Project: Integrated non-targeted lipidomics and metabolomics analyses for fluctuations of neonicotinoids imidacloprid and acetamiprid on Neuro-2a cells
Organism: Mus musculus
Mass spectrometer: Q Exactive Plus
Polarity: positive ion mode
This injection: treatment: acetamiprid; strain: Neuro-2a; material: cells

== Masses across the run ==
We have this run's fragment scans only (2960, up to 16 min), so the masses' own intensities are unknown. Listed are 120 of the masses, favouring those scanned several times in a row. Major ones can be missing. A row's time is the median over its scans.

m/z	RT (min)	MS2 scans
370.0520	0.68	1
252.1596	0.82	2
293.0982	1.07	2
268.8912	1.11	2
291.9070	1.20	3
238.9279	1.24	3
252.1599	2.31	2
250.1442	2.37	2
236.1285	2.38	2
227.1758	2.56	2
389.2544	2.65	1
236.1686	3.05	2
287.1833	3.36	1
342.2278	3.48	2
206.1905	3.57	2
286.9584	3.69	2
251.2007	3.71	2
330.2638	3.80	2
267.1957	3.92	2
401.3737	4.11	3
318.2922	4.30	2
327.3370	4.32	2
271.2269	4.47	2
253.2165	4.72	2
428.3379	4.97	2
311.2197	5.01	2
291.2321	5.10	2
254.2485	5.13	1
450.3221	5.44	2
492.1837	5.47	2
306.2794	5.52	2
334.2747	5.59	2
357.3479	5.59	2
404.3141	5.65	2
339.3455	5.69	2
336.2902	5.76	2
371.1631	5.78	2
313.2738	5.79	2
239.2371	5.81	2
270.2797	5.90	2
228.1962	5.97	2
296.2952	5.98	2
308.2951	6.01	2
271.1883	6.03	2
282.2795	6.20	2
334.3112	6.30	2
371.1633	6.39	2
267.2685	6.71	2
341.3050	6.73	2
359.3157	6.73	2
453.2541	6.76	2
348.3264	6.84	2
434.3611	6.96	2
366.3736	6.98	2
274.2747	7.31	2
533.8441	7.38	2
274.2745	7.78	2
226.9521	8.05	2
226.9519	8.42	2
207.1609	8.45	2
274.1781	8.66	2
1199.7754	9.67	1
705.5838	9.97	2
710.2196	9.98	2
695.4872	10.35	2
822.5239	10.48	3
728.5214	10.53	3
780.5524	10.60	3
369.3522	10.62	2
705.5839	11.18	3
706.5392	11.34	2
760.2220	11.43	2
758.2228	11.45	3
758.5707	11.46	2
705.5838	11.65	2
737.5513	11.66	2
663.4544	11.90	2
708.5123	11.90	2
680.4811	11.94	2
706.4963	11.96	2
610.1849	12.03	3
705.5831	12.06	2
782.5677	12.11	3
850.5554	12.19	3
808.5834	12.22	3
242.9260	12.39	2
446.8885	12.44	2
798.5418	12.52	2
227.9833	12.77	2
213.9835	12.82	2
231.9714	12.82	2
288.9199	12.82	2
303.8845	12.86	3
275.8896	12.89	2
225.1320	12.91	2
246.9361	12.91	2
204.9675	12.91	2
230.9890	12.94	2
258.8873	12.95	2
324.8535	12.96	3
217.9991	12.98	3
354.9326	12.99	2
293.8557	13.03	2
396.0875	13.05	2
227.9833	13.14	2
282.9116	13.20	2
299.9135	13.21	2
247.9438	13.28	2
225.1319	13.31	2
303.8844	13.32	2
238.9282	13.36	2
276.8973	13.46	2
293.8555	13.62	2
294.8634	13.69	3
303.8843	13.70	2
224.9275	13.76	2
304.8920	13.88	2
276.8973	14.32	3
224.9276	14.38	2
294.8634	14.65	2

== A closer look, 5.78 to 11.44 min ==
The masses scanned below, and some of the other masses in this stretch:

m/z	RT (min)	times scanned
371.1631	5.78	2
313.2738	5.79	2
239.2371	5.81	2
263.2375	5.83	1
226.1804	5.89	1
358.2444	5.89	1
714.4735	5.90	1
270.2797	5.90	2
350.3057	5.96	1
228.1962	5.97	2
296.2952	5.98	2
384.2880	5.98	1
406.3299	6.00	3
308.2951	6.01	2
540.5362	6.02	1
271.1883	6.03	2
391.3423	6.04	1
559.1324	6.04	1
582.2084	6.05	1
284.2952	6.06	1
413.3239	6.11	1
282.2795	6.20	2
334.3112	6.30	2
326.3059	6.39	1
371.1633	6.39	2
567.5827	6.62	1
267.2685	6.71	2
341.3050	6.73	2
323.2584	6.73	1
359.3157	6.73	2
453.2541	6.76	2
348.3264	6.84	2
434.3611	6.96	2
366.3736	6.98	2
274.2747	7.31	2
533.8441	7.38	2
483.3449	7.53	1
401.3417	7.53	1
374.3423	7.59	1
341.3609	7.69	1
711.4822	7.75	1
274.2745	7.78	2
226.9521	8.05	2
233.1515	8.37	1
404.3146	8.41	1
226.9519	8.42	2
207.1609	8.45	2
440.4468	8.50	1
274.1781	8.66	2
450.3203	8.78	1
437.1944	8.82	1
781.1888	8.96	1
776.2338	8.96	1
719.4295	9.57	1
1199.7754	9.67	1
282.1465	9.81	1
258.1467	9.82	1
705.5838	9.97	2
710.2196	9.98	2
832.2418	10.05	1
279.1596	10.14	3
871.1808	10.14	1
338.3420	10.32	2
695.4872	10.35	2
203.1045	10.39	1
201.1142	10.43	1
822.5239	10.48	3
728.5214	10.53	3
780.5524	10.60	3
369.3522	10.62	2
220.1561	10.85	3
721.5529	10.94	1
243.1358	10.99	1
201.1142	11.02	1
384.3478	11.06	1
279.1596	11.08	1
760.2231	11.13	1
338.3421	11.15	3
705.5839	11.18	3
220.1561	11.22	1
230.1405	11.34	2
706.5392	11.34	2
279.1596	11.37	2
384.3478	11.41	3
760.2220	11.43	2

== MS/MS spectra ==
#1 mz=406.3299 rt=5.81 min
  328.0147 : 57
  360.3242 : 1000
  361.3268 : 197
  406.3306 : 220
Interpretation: Ion formula probably C23H45NNaO3+. This scan alone may not settle the call. (p = 0.75).
Candidates for C23H45NO3 [M+Na]+, with the chance of each:
Serinolamide A, CCCCCCCCCCCCCC=CCCC(=O)N(C)C(CO)COC (0.19)
11-(dodecanoylamino)undecanoic acid, CCCCCCCCCCCC(=O)NCCCCCCCCCCC(=O)O (0.03)
something else (0.78)
Fragment ions:
360.3242: C22H43NNaO+
406.3306: precursor

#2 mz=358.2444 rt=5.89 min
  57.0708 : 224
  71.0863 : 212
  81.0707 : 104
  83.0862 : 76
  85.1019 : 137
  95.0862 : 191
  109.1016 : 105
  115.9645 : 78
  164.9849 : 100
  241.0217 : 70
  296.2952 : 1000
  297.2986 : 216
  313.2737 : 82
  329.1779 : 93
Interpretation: Small ions: 109.1016 C8H13+, 95.0862 C7H11+, 85.1019 C6H13+, 83.0862 C6H11+, 81.0707 C6H9+, 71.0863 C5H11+, 57.0708 C4H9+.

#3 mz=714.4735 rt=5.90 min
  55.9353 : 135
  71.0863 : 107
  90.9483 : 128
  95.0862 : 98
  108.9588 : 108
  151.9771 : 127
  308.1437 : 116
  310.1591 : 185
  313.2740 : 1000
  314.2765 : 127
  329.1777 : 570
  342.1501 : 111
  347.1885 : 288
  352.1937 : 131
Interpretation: Small ions: 95.0862 C7H11+, 71.0863 C5H11+.

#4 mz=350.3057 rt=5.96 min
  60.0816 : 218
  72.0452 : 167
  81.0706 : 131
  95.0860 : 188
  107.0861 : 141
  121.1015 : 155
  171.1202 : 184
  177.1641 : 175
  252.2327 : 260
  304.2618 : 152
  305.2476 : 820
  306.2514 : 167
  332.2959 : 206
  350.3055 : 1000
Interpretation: Composition C22H40NO2+; not identified further. (p = 0.98).
Fragment ions:
60.0816: C3H10N+
72.0452: C3H6NO+
81.0706: C6H9+
95.0860: C7H11+
107.0861: C8H11+
121.1015: C9H13+
177.1641: C13H21+
252.2327: C16H30NO+
305.2476: C20H33O2+
332.2959: C22H38NO+
350.3055: precursor

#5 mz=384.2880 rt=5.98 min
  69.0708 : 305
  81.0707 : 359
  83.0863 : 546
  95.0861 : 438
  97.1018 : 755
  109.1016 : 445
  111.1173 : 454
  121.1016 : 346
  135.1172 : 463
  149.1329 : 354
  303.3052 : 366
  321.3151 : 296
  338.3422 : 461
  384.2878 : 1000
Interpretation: Tentatively the lipid FA 19:3;O amide of pyrrolidine (C23H39NO2, [M+Na]+). Another ion of the same compound would help confirm this. (p = 0.51).
Fragment ions:
69.0708: C5H9+
81.0707: C6H9+
83.0863: C6H11+
95.0861: C7H11+
97.1018: C7H13+
109.1016: C8H13+
111.1173: C8H15+
121.1016: C9H13+
135.1172: C10H15+
149.1329: C11H17+
303.3052: C22H39+
384.2878: precursor

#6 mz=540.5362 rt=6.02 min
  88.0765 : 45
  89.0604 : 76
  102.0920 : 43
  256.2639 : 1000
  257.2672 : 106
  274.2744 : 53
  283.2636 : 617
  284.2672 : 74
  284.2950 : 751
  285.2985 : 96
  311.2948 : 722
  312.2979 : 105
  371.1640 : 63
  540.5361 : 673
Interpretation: Composition C34H70NO3+; not identified further. (p = 0.99).
Fragment ions:
88.0765: C4H10NO+
102.0920: C5H12NO+
256.2639: C16H34NO+
274.2744: C16H36NO2+
283.2636: C18H35O2+
284.2950: C18H38NO+
311.2948: C20H39O2+
540.5361: precursor

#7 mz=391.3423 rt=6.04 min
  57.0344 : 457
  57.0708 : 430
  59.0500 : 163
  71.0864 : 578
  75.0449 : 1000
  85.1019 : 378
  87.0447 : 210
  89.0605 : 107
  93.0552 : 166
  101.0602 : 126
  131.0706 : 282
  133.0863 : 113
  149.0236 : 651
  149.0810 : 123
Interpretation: [M+H]+ of C22H46O5; a weak lead is 3-(3-hexadecoxy-2-hydroxypropoxy)propane-1,2-diol, CCCCCCCCCCCCCCCCOCC(O)COCC(O)CO or something close to it. (p = 0.52).
Candidates for C22H46O5 [M+H]+, with the chance of each:
3-(3-hexadecoxy-2-hydroxypropoxy)propane-1,2-diol, CCCCCCCCCCCCCCCCOCC(O)COCC(O)CO (0.22)
CC(C)CCCC(C)CCCC(C)CCCOCC(O)COCC(O)CO (0.14)
something else (0.64)
Fragment ions:
57.0344: C3H5O+
57.0708: C4H9+
59.0500: C3H7O+
71.0864: C5H11+
75.0449: C3H7O2+
85.1019: C6H13+
87.0447: C4H7O2+
93.0552: C3H9O3+
101.0602: C5H9O2+
131.0706: C6H11O3+
149.0810: C6H13O4+

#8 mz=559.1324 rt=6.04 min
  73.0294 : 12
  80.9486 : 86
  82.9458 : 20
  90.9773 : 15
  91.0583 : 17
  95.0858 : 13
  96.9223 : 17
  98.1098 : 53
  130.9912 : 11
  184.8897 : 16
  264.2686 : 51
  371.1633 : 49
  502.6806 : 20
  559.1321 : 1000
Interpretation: Small ions: 95.0858 C7H11+, 73.0294 C3H5O2+.

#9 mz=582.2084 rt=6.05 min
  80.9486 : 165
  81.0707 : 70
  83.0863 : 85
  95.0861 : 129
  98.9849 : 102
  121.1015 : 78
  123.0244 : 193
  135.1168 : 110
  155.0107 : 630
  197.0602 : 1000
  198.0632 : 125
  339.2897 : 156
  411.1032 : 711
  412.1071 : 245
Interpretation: Small ions: 135.1168 C10H15+, 121.1015 C9H13+, 95.0861 C7H11+, 83.0863 C6H11+, 81.0707 C6H9+.

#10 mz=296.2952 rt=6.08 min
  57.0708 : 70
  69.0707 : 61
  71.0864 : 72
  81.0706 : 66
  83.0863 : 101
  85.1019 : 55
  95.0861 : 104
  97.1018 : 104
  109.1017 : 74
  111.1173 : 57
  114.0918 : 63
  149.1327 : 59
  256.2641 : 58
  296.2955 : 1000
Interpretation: Level 3: related to FA 22:1 amide, with -C3H6 (-42.0470 Da). 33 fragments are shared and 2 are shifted. Likely C19H37NO, observed as [M+H]+. Most simply C3H6 fewer (shorter chain), position undetermined. The link is tentative.
Fragment ions:
57.0708: C4H9+
69.0707: C5H9+
71.0864: C5H11+
81.0706: C6H9+
83.0863: C6H11+
85.1019: C6H13+
95.0861: C7H11+
97.1018: C7H13+
109.1017: C8H13+
111.1173: C8H15+
114.0918: C6H12NO+
149.1327: C11H17+
296.2955: precursor

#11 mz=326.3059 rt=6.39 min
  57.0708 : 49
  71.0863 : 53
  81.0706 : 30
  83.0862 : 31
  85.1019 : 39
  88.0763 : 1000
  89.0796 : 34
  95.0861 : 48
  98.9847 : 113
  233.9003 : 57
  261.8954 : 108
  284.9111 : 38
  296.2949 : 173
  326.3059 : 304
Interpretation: Composition C20H40NO2+; not identified further. (p = 1.00).
Fragment ions:
57.0708: C4H9+
71.0863: C5H11+
88.0763: C4H10NO+
95.0861: C7H11+
296.2949: C19H38NO+
326.3059: precursor

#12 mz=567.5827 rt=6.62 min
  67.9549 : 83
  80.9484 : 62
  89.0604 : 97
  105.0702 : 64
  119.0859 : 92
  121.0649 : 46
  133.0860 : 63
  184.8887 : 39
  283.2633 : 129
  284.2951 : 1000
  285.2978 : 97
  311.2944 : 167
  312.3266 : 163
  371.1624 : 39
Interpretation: Composition C36H75N2O2+; not identified further. (p = 0.97).
Fragment ions:
105.0702: C8H9+
119.0859: C9H11+
121.0649: C8H9O+
283.2633: C18H35O2+
284.2951: C18H38NO+
311.2944: C20H39O2+
312.3266: C20H42NO+

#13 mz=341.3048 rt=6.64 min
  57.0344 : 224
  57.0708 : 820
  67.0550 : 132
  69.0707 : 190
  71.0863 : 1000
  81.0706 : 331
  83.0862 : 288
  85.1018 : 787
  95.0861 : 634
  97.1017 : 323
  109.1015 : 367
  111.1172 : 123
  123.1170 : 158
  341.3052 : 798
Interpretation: Composition C21H41O3+; not identified further. (p = 1.00). Class: Glycerolipids.
Fragment ions:
57.0344: C3H5O+
57.0708: C4H9+
67.0550: C5H7+
69.0707: C5H9+
71.0863: C5H11+
81.0706: C6H9+
83.0862: C6H11+
85.1018: C6H13+
95.0861: C7H11+
97.1017: C7H13+
109.1015: C8H13+
111.1172: C8H15+
123.1170: C9H15+
341.3052: precursor

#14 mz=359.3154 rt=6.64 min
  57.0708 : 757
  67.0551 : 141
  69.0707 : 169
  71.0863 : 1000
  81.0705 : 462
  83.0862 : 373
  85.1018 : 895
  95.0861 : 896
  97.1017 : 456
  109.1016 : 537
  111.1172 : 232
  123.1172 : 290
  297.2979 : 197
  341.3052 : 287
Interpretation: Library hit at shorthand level: MG 18:0 | C21H42O4 | [M+H]+.
Fragment ions:
57.0708: C4H9+
67.0551: C5H7+
69.0707: C5H9+
71.0863: C5H11+
81.0705: C6H9+
83.0862: C6H11+
85.1018: C6H13+
95.0861: C7H11+
97.1017: C7H13+
109.1016: C8H13+
111.1172: C8H15+
123.1172: C9H15+
341.3052: C21H41O3+

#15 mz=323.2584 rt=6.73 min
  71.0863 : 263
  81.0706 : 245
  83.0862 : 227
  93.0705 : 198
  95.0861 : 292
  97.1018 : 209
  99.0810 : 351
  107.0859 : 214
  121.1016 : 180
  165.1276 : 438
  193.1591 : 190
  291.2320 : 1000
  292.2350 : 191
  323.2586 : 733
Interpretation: C20H35O3+; most likely C20H34O3 as [M+H]+. No structure assigned. (p = 0.90).
Fragment ions:
71.0863: C5H11+
81.0706: C6H9+
83.0862: C6H11+
93.0705: C7H9+
95.0861: C7H11+
97.1018: C7H13+
99.0810: C6H11O+
107.0859: C8H11+
121.1016: C9H13+
165.1276: C11H17O+
193.1591: C13H21O+
291.2320: C19H31O2+
323.2586: precursor

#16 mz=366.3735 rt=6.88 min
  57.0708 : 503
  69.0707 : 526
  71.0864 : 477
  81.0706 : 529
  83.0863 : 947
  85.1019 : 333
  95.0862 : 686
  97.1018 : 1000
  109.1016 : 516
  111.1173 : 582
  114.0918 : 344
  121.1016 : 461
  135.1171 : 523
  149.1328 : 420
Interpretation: Composition C24H48NO+; not identified further. (p = 1.00).
Fragment ions:
57.0708: C4H9+
69.0707: C5H9+
71.0864: C5H11+
81.0706: C6H9+
83.0863: C6H11+
85.1019: C6H13+
95.0862: C7H11+
97.1018: C7H13+
109.1016: C8H13+
111.1173: C8H15+
114.0918: C6H12NO+
121.1016: C9H13+
135.1171: C10H15+
149.1328: C11H17+

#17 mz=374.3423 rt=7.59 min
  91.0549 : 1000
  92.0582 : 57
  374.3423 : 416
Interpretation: Composition C25H44NO+; not identified further. (p = 1.00).
Fragment ions:
91.0549: C7H7+
374.3423: precursor

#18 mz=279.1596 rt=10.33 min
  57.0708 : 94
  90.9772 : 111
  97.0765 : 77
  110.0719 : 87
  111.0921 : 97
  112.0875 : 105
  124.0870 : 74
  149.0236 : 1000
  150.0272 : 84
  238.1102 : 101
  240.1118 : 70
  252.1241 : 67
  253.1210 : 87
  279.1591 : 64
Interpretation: Composition C16H23O4+; not identified further. (p = 0.99).
Candidates for C16H22O4 [M+H]+, with the chance of each:
Dibutyl phthalate, CCCCOC(=O)c1ccccc1C(=O)OCCCC (0.23)
Diisobutyl phthalate, CC(C)COC(=O)c1ccccc1C(=O)OCC(C)C (0.06)
Octyl hydrogen phthalate, CCCCCCCCOC(=O)c1ccccc1C(=O)O (0.05)
something else (0.66)
Fragment ions:
57.0708: C4H9+
149.0236: C8H5O3+
279.1591: precursor

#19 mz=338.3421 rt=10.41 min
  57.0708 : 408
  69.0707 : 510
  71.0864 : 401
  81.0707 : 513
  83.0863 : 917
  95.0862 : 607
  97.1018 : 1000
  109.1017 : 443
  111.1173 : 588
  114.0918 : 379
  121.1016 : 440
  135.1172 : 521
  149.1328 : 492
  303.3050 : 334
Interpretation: FA 22:1 amide, C22H43NO, [M+H]+ (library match).
Fragment ions:
57.0708: C4H9+
69.0707: C5H9+
71.0864: C5H11+
81.0707: C6H9+
83.0863: C6H11+
95.0862: C7H11+
97.1018: C7H13+
109.1017: C8H13+
111.1173: C8H15+
114.0918: C6H12NO+
121.1016: C9H13+
135.1172: C10H15+
149.1328: C11H17+
303.3050: C22H39+

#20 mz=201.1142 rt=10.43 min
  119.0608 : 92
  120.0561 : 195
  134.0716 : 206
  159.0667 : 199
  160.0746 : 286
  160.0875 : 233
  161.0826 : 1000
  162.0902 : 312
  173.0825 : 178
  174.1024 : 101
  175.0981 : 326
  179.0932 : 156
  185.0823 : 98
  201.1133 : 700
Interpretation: The ion is best explained as C11H13N4+.
Fragment ions:
119.0608: C7H7N2+
120.0561: C6H6N3+
134.0716: C7H8N3+
159.0667: C8H7N4+
160.0746: C8H8N4+•
160.0875: C9H10N3+
161.0826: C8H9N4+
162.0902: C8H10N4+•
173.0825: C9H9N4+
174.1024: C10H12N3+
175.0981: C9H11N4+
185.0823: C10H9N4+
201.1133: precursor

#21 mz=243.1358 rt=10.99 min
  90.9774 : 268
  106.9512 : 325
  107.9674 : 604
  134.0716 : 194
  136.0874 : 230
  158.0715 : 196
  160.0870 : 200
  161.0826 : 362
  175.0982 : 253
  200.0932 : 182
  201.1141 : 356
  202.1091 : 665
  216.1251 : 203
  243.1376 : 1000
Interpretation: Composition C12H15N6+; not identified further. Another ion of the same compound would help confirm this. (p = 0.95).
Fragment ions:
134.0716: C7H8N3+
136.0874: C7H10N3+
158.0715: C9H8N3+
160.0870: C9H10N3+
161.0826: C8H9N4+
175.0982: C9H11N4+
200.0932: C10H10N5+
201.1141: C11H13N4+
202.1091: C10H12N5+
216.1251: C11H14N5+
243.1376: precursor

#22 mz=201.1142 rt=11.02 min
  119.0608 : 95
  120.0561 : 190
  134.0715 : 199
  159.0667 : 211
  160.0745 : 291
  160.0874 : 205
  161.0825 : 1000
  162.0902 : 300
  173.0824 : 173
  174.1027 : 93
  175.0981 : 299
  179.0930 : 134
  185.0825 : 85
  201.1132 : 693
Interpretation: Level 4: C11H13N4+.
Fragment ions:
119.0608: C7H7N2+
120.0561: C6H6N3+
134.0715: C7H8N3+
159.0667: C8H7N4+
160.0745: C8H8N4+•
160.0874: C9H10N3+
161.0825: C8H9N4+
162.0902: C8H10N4+•
173.0824: C9H9N4+
174.1027: C10H12N3+
175.0981: C9H11N4+
185.0825: C10H9N4+
201.1132: precursor

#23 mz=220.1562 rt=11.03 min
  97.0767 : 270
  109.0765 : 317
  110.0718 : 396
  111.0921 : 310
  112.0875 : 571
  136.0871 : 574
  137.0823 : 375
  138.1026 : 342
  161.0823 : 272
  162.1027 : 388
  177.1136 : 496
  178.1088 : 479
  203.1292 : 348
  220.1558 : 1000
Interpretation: Ion formula probably C11H18N5+. (p = 0.52).
Fragment ions:
97.0767: C5H9N2+
109.0765: C6H9N2+
110.0718: C5H8N3+
111.0921: C6H11N2+
112.0875: C5H10N3+
136.0871: C7H10N3+
137.0823: C6H9N4+
138.1026: C7H12N3+
161.0823: C8H9N4+
162.1027: C9H12N3+
178.1088: C8H12N5+
203.1292: C11H15N4+
220.1558: precursor

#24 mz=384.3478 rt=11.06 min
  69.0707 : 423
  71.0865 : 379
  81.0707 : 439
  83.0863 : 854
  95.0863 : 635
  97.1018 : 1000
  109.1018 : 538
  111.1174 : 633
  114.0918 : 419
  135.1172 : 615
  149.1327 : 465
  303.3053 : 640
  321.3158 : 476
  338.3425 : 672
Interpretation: C23H46NO3+; most likely C23H45NO3 as [M+H]+. No structure assigned. (p = 0.93).
Candidates for C23H45NO3 [M+H]+, with the chance of each:
23-amino-23-oxotricosanoic acid, NC(=O)CCCCCCCCCCCCCCCCCCCCCC(=O)O (0.14)
something else (0.86)
Fragment ions:
69.0707: C5H9+
71.0865: C5H11+
81.0707: C6H9+
83.0863: C6H11+
95.0863: C7H11+
97.1018: C7H13+
109.1018: C8H13+
111.1174: C8H15+
114.0918: C6H12NO+
135.1172: C10H15+
149.1327: C11H17+
303.3053: C22H39+
321.3158: C22H41O+
338.3425: C22H44NO+

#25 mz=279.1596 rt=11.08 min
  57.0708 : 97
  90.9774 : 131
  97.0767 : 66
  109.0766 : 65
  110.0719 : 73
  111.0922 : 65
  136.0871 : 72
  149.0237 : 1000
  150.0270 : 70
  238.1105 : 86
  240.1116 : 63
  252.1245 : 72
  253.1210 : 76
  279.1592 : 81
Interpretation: Composition C16H23O4+; not identified further. (p = 0.99).
Candidates for C16H22O4 [M+H]+, with the chance of each:
Dibutyl phthalate, CCCCOC(=O)c1ccccc1C(=O)OCCCC (0.26)
Diisobutyl phthalate, CC(C)COC(=O)c1ccccc1C(=O)OCC(C)C (0.06)
Octyl hydrogen phthalate, CCCCCCCCOC(=O)c1ccccc1C(=O)O (0.05)
something else (0.63)
Fragment ions:
57.0708: C4H9+
149.0237: C8H5O3+
279.1592: precursor

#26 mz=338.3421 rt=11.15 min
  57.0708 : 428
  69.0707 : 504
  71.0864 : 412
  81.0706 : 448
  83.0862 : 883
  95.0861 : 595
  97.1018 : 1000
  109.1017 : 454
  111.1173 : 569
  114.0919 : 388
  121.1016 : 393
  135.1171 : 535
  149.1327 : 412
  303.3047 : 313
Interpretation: Composition C22H44NO+; not identified further. (p = 0.99).
Fragment ions:
57.0708: C4H9+
69.0707: C5H9+
71.0864: C5H11+
81.0706: C6H9+
83.0862: C6H11+
95.0861: C7H11+
97.1018: C7H13+
109.1017: C8H13+
111.1173: C8H15+
114.0919: C6H12NO+
121.1016: C9H13+
135.1171: C10H15+
149.1327: C11H17+
303.3047: C22H39+

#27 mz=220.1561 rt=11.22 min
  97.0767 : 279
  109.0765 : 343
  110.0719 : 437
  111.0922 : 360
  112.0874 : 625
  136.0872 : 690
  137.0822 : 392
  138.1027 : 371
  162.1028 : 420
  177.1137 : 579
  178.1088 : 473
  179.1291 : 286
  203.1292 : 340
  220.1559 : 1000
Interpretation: Ion formula probably C11H18N5+. (p = 0.52).
Fragment ions:
97.0767: C5H9N2+
109.0765: C6H9N2+
110.0719: C5H8N3+
111.0922: C6H11N2+
112.0874: C5H10N3+
136.0872: C7H10N3+
137.0822: C6H9N4+
138.1027: C7H12N3+
162.1028: C9H12N3+
178.1088: C8H12N5+
179.1291: C9H15N4+
203.1292: C11H15N4+
220.1559: precursor

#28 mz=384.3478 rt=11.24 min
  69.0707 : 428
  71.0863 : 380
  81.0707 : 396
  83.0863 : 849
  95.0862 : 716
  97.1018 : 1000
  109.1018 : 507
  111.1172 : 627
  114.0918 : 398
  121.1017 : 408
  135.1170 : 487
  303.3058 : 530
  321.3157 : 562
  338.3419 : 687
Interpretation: C23H46NO3+; most likely C23H45NO3 as [M+H]+. No structure assigned. (p = 0.93).
Candidates for C23H45NO3 [M+H]+, with the chance of each:
23-amino-23-oxotricosanoic acid, NC(=O)CCCCCCCCCCCCCCCCCCCCCC(=O)O (0.14)
something else (0.86)
Fragment ions:
69.0707: C5H9+
71.0863: C5H11+
81.0707: C6H9+
83.0863: C6H11+
95.0862: C7H11+
97.1018: C7H13+
109.1018: C8H13+
111.1172: C8H15+
114.0918: C6H12NO+
121.1017: C9H13+
135.1170: C10H15+
303.3058: C22H39+
321.3157: C22H41O+
338.3419: C22H44NO+

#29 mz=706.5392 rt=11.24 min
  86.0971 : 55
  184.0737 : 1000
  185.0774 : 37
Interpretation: C38H77NO8P+; most likely C38H76NO8P as [M+H]+. No structure assigned. (p = 0.97). Class: Glycerophospholipids.
Fragment ions:
86.0971: C5H12N+
184.0737: C5H15NO4P+

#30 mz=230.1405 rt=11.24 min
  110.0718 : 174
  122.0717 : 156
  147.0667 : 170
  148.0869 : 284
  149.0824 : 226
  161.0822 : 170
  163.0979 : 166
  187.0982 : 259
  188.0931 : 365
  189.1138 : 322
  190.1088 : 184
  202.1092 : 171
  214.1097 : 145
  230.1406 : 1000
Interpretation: Ion formula probably C12H16N5+. (p = 0.56).
Fragment ions:
110.0718: C5H8N3+
122.0717: C6H8N3+
147.0667: C7H7N4+
148.0869: C8H10N3+
149.0824: C7H9N4+
161.0822: C8H9N4+
163.0979: C8H11N4+
187.0982: C10H11N4+
188.0931: C9H10N5+
189.1138: C10H13N4+
190.1088: C9H12N5+
202.1092: C10H12N5+
214.1097: C11H12N5+
230.1406: precursor

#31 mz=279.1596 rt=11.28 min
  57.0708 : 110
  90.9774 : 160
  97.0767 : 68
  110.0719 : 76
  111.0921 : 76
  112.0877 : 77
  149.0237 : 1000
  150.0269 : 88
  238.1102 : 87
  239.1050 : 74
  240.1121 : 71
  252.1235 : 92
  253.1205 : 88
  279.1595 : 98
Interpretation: Composition C16H23O4+; not identified further. (p = 1.00).
Candidates for C16H22O4 [M+H]+, with the chance of each:
Dibutyl phthalate, CCCCOC(=O)c1ccccc1C(=O)OCCCC (0.15)
Octyl hydrogen phthalate, CCCCCCCCOC(=O)c1ccccc1C(=O)O (0.05)
Diisobutyl phthalate, CC(C)COC(=O)c1ccccc1C(=O)OCC(C)C (0.05)
something else (0.75)
Fragment ions:
57.0708: C4H9+
149.0237: C8H5O3+
279.1595: precursor

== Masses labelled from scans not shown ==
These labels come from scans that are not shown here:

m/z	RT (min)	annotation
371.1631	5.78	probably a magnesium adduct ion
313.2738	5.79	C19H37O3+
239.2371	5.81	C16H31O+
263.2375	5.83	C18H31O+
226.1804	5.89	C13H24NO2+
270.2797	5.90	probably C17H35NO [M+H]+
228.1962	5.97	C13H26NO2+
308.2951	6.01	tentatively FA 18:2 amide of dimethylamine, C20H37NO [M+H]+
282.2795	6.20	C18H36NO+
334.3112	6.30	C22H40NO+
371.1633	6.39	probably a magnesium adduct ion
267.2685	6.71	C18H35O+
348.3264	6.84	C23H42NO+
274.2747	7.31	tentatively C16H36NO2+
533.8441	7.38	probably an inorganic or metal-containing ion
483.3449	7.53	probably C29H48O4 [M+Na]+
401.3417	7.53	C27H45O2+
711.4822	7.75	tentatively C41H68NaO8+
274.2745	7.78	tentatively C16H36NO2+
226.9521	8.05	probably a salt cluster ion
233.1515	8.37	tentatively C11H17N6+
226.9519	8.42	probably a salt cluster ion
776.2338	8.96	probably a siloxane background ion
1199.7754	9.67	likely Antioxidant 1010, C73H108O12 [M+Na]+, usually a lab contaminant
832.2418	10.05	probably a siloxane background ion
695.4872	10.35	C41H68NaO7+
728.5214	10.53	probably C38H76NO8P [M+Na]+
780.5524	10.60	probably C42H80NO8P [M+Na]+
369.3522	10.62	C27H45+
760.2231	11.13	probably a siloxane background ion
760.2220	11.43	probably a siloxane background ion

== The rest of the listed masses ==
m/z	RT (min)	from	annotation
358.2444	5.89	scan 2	unlabelled
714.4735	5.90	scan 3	unlabelled
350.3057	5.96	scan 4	C22H40NO2+
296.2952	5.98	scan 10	probably C19H37NO [M+H]+
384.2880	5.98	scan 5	tentatively FA 19:3;O amide of pyrrolidine, C23H39NO2 [M+Na]+
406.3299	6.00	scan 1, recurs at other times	tentatively C23H45NNaO3+ (perhaps background, or a peak's tail)
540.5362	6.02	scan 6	C34H70NO3+
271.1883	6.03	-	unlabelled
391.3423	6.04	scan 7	tentatively 3-(3-hexadecoxy-2-hydroxypropoxy)propane-1,2-diol or an isomer, C22H46O5 [M+H]+, usually a lab contaminant
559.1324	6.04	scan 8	unlabelled
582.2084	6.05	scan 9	unlabelled
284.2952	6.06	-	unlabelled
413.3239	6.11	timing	probably [M+Na]+ of the molecule that gives 391.3423 (C22H46O5), usually a lab contaminant
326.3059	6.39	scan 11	C20H40NO2+
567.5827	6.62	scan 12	C36H75N2O2+
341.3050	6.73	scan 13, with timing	probably [M+H-H2O]+ of the molecule that gives 359.3157 (putatively MG 18:0)
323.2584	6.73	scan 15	probably C20H34O3 [M+H]+
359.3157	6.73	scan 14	putatively MG 18:0, C21H42O4 [M+H]+
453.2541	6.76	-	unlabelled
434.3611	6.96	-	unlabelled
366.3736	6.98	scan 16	C24H48NO+
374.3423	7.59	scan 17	C25H44NO+
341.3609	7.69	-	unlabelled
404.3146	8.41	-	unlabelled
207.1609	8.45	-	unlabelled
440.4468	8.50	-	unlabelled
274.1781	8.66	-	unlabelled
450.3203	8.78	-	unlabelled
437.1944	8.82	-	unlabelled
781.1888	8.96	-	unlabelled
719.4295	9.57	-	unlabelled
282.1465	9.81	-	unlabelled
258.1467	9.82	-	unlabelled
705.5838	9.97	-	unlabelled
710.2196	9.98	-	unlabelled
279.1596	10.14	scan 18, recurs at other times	C16H23O4+ (perhaps background, or a peak's tail)
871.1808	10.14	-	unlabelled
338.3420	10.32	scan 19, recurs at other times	putatively FA 22:1 amide, C22H43NO [M+H]+, usually a lab contaminant (perhaps background, or a peak's tail)
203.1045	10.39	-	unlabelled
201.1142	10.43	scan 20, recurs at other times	C11H13N4+ (perhaps background, or a peak's tail)
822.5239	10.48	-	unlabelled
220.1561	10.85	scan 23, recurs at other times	tentatively C11H18N5+ (perhaps background, or a peak's tail)
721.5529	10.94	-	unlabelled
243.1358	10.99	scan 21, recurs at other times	probably C12H15N6+ (perhaps background, or a peak's tail)
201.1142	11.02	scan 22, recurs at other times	C11H13N4+ (perhaps background, or a peak's tail)
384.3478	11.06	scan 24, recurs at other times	probably C23H45NO3 [M+H]+ (perhaps background, or a peak's tail)
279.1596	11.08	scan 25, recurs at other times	C16H23O4+ (perhaps background, or a peak's tail)
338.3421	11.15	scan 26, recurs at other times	C22H44NO+ (perhaps background, or a peak's tail)
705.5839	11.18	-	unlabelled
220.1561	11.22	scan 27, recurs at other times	tentatively C11H18N5+ (perhaps background, or a peak's tail)
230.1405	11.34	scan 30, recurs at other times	tentatively C12H16N5+ (perhaps background, or a peak's tail)
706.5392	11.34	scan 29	probably C38H76NO8P [M+H]+
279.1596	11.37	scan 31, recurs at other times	C16H23O4+ (perhaps background, or a peak's tail)
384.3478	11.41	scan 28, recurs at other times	probably C23H45NO3 [M+H]+ (perhaps background, or a peak's tail)

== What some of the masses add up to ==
- At 6.04 min, 2 masses probably come from one molecule, tentatively 3-(3-hexadecoxy-2-hydroxypropoxy)propane-1,2-diol or an isomer (C22H46O5), usually a lab contaminant: 391.3423 [M+H]+ and 413.3239 [M+Na]+.
- At 6.73 min, 2 masses probably come from one molecule, putatively MG 18:0 (C21H42O4): 359.3157 [M+H]+ and 341.3050 [M+H-H2O]+.